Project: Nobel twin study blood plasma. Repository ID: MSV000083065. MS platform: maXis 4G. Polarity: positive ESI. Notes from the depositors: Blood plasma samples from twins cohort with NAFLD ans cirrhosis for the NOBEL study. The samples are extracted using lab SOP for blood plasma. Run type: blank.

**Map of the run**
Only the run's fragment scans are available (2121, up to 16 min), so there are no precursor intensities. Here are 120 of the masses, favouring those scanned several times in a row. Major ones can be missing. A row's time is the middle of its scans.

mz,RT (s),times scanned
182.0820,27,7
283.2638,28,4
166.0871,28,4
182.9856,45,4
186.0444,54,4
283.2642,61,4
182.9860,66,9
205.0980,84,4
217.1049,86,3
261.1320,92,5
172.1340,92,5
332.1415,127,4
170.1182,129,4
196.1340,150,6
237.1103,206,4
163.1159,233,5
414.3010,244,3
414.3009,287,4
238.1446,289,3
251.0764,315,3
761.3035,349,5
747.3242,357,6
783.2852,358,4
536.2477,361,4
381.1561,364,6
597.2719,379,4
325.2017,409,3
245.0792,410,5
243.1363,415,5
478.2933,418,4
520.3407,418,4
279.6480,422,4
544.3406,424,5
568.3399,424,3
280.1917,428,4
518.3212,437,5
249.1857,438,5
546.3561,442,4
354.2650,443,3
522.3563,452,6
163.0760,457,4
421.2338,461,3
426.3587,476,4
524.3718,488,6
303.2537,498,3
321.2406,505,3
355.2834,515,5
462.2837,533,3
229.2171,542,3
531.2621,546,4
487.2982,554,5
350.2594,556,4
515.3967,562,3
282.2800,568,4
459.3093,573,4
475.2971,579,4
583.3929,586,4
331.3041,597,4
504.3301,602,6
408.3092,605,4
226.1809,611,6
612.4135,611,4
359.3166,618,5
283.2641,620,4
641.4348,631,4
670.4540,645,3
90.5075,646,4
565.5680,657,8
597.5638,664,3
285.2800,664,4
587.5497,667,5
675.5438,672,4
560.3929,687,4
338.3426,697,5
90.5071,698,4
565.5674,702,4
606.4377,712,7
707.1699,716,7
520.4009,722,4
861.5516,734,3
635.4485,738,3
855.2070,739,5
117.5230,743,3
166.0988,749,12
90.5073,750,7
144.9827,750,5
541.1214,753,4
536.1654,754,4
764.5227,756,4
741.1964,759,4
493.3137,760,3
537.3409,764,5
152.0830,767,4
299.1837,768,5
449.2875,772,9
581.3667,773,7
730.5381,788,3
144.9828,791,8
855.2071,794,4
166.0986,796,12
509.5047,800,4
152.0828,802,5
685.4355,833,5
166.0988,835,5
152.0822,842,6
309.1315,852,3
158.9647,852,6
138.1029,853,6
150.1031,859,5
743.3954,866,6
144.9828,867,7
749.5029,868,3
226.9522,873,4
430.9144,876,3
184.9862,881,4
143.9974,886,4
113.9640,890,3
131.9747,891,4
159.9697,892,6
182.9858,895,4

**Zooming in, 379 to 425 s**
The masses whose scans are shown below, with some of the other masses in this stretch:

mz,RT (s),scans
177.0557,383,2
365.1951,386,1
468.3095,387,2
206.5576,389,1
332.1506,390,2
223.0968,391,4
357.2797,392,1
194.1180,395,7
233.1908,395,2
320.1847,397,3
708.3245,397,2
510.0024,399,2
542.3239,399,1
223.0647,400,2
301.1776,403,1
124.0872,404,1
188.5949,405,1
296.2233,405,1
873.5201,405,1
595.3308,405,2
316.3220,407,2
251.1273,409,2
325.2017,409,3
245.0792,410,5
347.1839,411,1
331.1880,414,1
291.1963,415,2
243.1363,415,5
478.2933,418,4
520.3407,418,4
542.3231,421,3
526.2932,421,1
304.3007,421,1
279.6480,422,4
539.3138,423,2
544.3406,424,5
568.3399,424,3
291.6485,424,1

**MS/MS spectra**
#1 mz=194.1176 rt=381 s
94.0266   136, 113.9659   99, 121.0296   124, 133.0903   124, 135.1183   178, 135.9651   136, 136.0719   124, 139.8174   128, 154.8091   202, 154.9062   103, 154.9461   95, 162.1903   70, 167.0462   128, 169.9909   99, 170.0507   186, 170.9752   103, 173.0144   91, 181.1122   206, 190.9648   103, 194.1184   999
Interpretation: Ion formula probably C11H16NO2+.

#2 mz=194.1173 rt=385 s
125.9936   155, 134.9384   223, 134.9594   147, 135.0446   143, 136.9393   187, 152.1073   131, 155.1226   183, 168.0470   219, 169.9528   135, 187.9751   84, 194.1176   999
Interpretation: Ion formula probably C11H16NO2+. A better scan would help confirm this.

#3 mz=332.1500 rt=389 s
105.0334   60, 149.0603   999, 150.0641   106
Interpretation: [M+NH4]+ of C18H18O5: Diethylene glycol dibenzoate, O=C(OCCOCCOC(=O)c1ccccc1)c1ccccc1. Likely class: Benzene and substituted derivatives.
Chance of each structure for C18H18O5 [M+NH4]+:
- Diethylene glycol dibenzoate, O=C(OCCOCCOC(=O)c1ccccc1)c1ccccc1, p=0.97
- not listed, p=0.03
Assigned peaks:
- 105.0334 C7H5O+ benzoyl
- 149.0603 C9H9O2+

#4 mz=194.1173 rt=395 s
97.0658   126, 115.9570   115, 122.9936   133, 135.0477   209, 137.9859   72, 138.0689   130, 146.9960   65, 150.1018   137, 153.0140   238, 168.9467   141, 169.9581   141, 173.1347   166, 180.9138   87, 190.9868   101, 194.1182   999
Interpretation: Composition C11H16NO2+; not identified further. A better scan would help confirm this.

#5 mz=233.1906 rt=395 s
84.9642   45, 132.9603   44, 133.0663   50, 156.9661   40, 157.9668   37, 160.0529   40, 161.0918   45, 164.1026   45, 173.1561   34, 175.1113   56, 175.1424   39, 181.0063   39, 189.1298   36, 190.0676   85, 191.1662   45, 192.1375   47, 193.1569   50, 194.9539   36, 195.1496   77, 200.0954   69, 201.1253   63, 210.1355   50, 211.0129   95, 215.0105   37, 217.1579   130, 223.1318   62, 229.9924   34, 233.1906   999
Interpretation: Ion formula probably C16H25O+. This spectrum alone may not be enough to confirm it.

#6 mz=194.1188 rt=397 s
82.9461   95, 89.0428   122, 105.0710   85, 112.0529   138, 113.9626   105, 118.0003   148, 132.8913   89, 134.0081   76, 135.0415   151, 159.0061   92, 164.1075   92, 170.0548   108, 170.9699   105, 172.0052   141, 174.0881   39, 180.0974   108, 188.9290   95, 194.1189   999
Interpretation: Ion formula probably C11H16NO2+. A better scan would help confirm this.

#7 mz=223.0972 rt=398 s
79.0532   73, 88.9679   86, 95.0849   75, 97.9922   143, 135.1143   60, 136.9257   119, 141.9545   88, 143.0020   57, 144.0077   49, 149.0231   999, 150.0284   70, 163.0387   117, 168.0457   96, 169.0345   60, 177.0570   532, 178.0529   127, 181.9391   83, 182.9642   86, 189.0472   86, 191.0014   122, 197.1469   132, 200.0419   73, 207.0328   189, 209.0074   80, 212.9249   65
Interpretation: [M+H]+ of C12H14O4; best candidate, uncertain: Diethyl phthalate, CCOC(=O)c1ccccc1C(=O)OCC.

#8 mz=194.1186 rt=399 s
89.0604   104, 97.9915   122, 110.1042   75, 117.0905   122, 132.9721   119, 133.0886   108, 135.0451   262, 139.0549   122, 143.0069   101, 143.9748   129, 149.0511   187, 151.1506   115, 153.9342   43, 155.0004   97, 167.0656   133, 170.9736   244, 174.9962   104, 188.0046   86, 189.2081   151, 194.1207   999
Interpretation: Mass differences fit C3H9N to 135.0451. Small ions: 89.0604 C4H9O2+. Possible markers: 89.0604 (polyethylene glycol unit).

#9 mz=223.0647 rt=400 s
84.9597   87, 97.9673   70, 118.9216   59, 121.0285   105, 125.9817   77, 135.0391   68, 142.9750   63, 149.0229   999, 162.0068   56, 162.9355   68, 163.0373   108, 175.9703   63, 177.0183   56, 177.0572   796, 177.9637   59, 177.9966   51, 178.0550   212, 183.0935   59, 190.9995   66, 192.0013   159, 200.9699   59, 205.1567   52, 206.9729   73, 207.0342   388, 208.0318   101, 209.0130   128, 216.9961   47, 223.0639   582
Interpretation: Reads as calcium adduct ion (CaC10H15O3+). A better scan would help confirm this.

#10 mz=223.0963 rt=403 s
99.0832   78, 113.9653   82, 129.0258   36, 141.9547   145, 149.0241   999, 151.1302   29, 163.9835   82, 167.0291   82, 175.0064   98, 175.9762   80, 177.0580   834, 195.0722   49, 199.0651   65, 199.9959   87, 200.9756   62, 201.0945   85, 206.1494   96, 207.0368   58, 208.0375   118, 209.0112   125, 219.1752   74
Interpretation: [M+H]+ of C12H14O4; a weak lead is Diethyl phthalate, CCOC(=O)c1ccccc1C(=O)OCC or something close to it.

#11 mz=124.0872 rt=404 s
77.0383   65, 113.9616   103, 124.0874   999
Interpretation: Ion formula probably C6H10N3+. A better scan would help confirm this.

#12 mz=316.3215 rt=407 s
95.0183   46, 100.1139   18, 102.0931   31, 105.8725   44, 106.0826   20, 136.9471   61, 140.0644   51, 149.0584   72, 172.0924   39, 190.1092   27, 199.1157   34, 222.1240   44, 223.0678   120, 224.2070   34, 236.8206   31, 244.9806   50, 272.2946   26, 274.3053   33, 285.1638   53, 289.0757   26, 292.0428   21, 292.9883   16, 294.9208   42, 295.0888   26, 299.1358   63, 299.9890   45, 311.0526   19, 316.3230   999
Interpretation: Ion formula probably C19H42NO2+.

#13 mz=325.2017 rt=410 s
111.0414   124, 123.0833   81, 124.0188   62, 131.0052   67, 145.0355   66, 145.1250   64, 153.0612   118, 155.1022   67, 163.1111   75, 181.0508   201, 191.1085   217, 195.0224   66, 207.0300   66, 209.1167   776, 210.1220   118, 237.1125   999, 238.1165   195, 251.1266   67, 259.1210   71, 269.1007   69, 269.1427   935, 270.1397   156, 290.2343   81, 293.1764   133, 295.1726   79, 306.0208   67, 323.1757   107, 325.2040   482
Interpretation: Ion formula probably C18H29O5+. A better scan would help confirm this.

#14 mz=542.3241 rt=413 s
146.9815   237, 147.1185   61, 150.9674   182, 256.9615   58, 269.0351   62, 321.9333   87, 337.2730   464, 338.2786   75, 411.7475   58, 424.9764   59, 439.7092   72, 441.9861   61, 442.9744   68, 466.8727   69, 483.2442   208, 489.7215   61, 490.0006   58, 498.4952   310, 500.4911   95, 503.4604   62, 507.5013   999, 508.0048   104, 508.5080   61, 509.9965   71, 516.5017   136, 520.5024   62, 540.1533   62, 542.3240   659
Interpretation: Ion formula probably C26H50NNaO7P+. A better scan would help confirm this.

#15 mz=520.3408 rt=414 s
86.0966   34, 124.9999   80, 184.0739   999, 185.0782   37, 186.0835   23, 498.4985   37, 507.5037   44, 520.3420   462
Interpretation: Likely the lipid LPC 18:2 (C26H50NO7P, [M+H]+).
Assigned peaks:
- 124.9999 C2H6O4P+
- 184.0739 C5H15NO4P+
- 520.3420 C26H51NO7P+ precursor

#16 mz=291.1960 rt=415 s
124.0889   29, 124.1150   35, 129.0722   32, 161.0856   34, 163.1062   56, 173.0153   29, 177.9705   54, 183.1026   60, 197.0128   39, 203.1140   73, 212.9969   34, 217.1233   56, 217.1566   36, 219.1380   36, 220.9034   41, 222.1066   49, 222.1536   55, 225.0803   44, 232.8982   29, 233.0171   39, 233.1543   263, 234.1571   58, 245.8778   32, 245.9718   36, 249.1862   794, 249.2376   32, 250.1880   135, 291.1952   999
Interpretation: Composition C18H27O3+; not identified further. A better scan would help confirm this.
Chance of each structure for C18H26O3 [M+H]+:
- Octinoxate, CCCCC(CC)COC(=O)C=Cc1ccc(OC)cc1, p=0.09
- COc1cc(C)c(OC(C)=O)c2c1C(C)CCC2C(C)C, p=0.05
- not listed, p=0.86
Assigned peaks:
- 183.1026 C10H15O3+
- 217.1233 C14H17O2+ loss of C4H10O
- 219.1380 C14H19O2+ loss of C4H8O
- 233.1543 C15H21O2+ loss of C3H6O
- 249.1862 C16H25O2+ loss of C2H2O
- 291.1952 C18H27O3+ precursor

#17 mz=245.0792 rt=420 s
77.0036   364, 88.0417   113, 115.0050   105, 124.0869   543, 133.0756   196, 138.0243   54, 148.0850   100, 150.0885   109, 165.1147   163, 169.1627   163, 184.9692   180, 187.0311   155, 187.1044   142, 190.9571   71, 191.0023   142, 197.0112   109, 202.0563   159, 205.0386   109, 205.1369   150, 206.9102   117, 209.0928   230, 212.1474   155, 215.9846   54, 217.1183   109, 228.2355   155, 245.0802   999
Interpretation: Small ions: 133.0756 C8H9N2+, 124.0869 C6H10N3+.

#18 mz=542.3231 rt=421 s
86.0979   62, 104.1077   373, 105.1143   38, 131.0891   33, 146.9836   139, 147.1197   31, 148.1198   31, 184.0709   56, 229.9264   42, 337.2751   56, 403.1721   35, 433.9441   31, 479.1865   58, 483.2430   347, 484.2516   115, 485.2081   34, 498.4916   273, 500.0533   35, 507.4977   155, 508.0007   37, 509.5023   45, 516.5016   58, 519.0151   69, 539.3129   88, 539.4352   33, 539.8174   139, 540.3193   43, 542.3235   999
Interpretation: Comes out with scan 15, and the two masses fit one molecule, C26H50NO7P, as [M+H]+ there and [M+Na]+ here. The ion is then C26H50NNaO7P+.

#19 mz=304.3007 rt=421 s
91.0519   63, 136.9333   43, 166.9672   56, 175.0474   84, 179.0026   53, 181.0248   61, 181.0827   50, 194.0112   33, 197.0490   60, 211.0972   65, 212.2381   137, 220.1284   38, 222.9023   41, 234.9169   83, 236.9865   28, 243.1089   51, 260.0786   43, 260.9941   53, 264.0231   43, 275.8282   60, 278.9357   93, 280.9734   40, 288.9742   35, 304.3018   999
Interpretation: Ion formula probably C21H38N+.

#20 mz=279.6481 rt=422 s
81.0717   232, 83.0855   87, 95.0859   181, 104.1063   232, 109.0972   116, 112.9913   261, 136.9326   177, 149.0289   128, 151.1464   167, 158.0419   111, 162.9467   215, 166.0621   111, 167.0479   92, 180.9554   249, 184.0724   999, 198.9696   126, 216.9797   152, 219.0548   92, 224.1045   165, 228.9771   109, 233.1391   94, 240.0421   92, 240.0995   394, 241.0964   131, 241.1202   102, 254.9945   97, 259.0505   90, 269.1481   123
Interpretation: Not annotated.

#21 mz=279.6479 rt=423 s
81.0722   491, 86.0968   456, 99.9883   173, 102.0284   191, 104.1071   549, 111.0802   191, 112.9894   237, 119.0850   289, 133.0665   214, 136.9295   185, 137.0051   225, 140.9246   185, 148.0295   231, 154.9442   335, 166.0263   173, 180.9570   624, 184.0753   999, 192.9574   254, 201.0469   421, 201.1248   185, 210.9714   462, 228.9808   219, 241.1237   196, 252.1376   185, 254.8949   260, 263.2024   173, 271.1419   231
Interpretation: Unassigned.

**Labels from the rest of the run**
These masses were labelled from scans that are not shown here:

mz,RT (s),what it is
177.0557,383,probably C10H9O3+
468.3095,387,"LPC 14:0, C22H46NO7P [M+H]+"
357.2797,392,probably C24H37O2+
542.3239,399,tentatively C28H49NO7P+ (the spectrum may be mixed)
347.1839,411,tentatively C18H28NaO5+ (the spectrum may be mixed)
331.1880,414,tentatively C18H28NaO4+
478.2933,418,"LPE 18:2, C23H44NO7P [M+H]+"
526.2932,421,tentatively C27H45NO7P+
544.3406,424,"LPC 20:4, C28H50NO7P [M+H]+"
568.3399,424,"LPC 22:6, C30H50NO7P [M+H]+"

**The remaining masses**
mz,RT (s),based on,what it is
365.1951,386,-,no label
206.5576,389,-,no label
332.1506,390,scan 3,"Diethylene glycol dibenzoate, C18H18O5 [M+NH4]+, usually a lab contaminant"
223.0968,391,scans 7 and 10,"tentatively Diethyl phthalate, C12H14O4 [M+H]+, usually a lab contaminant"
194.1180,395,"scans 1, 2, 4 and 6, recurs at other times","tentatively C11H16NO2+ (perhaps background, or a peak's tail)"
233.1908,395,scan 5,tentatively C16H25O+
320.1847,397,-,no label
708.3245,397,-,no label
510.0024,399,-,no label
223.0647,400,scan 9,probably a calcium adduct ion
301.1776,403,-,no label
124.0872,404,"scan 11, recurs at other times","tentatively C6H10N3+ (perhaps background, or a peak's tail)"
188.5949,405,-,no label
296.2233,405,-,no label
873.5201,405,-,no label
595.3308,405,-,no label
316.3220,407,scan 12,tentatively C19H42NO2+
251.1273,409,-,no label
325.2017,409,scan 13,tentatively C18H29O5+
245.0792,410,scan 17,no label
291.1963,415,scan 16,probably C18H27O3+
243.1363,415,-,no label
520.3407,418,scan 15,"likely LPC 18:2, C26H50NO7P [M+H]+"
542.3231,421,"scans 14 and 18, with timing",probably [M+Na]+ of the molecule that gives 520.3407 (likely LPC 18:2)
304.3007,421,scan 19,tentatively C21H38N+
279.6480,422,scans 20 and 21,no label
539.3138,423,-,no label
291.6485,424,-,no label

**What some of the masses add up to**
- At 418 s, 2 masses probably come from one molecule, likely LPC 18:2 (C26H50NO7P): 520.3407 [M+H]+ and 542.3231 [M+Na]+.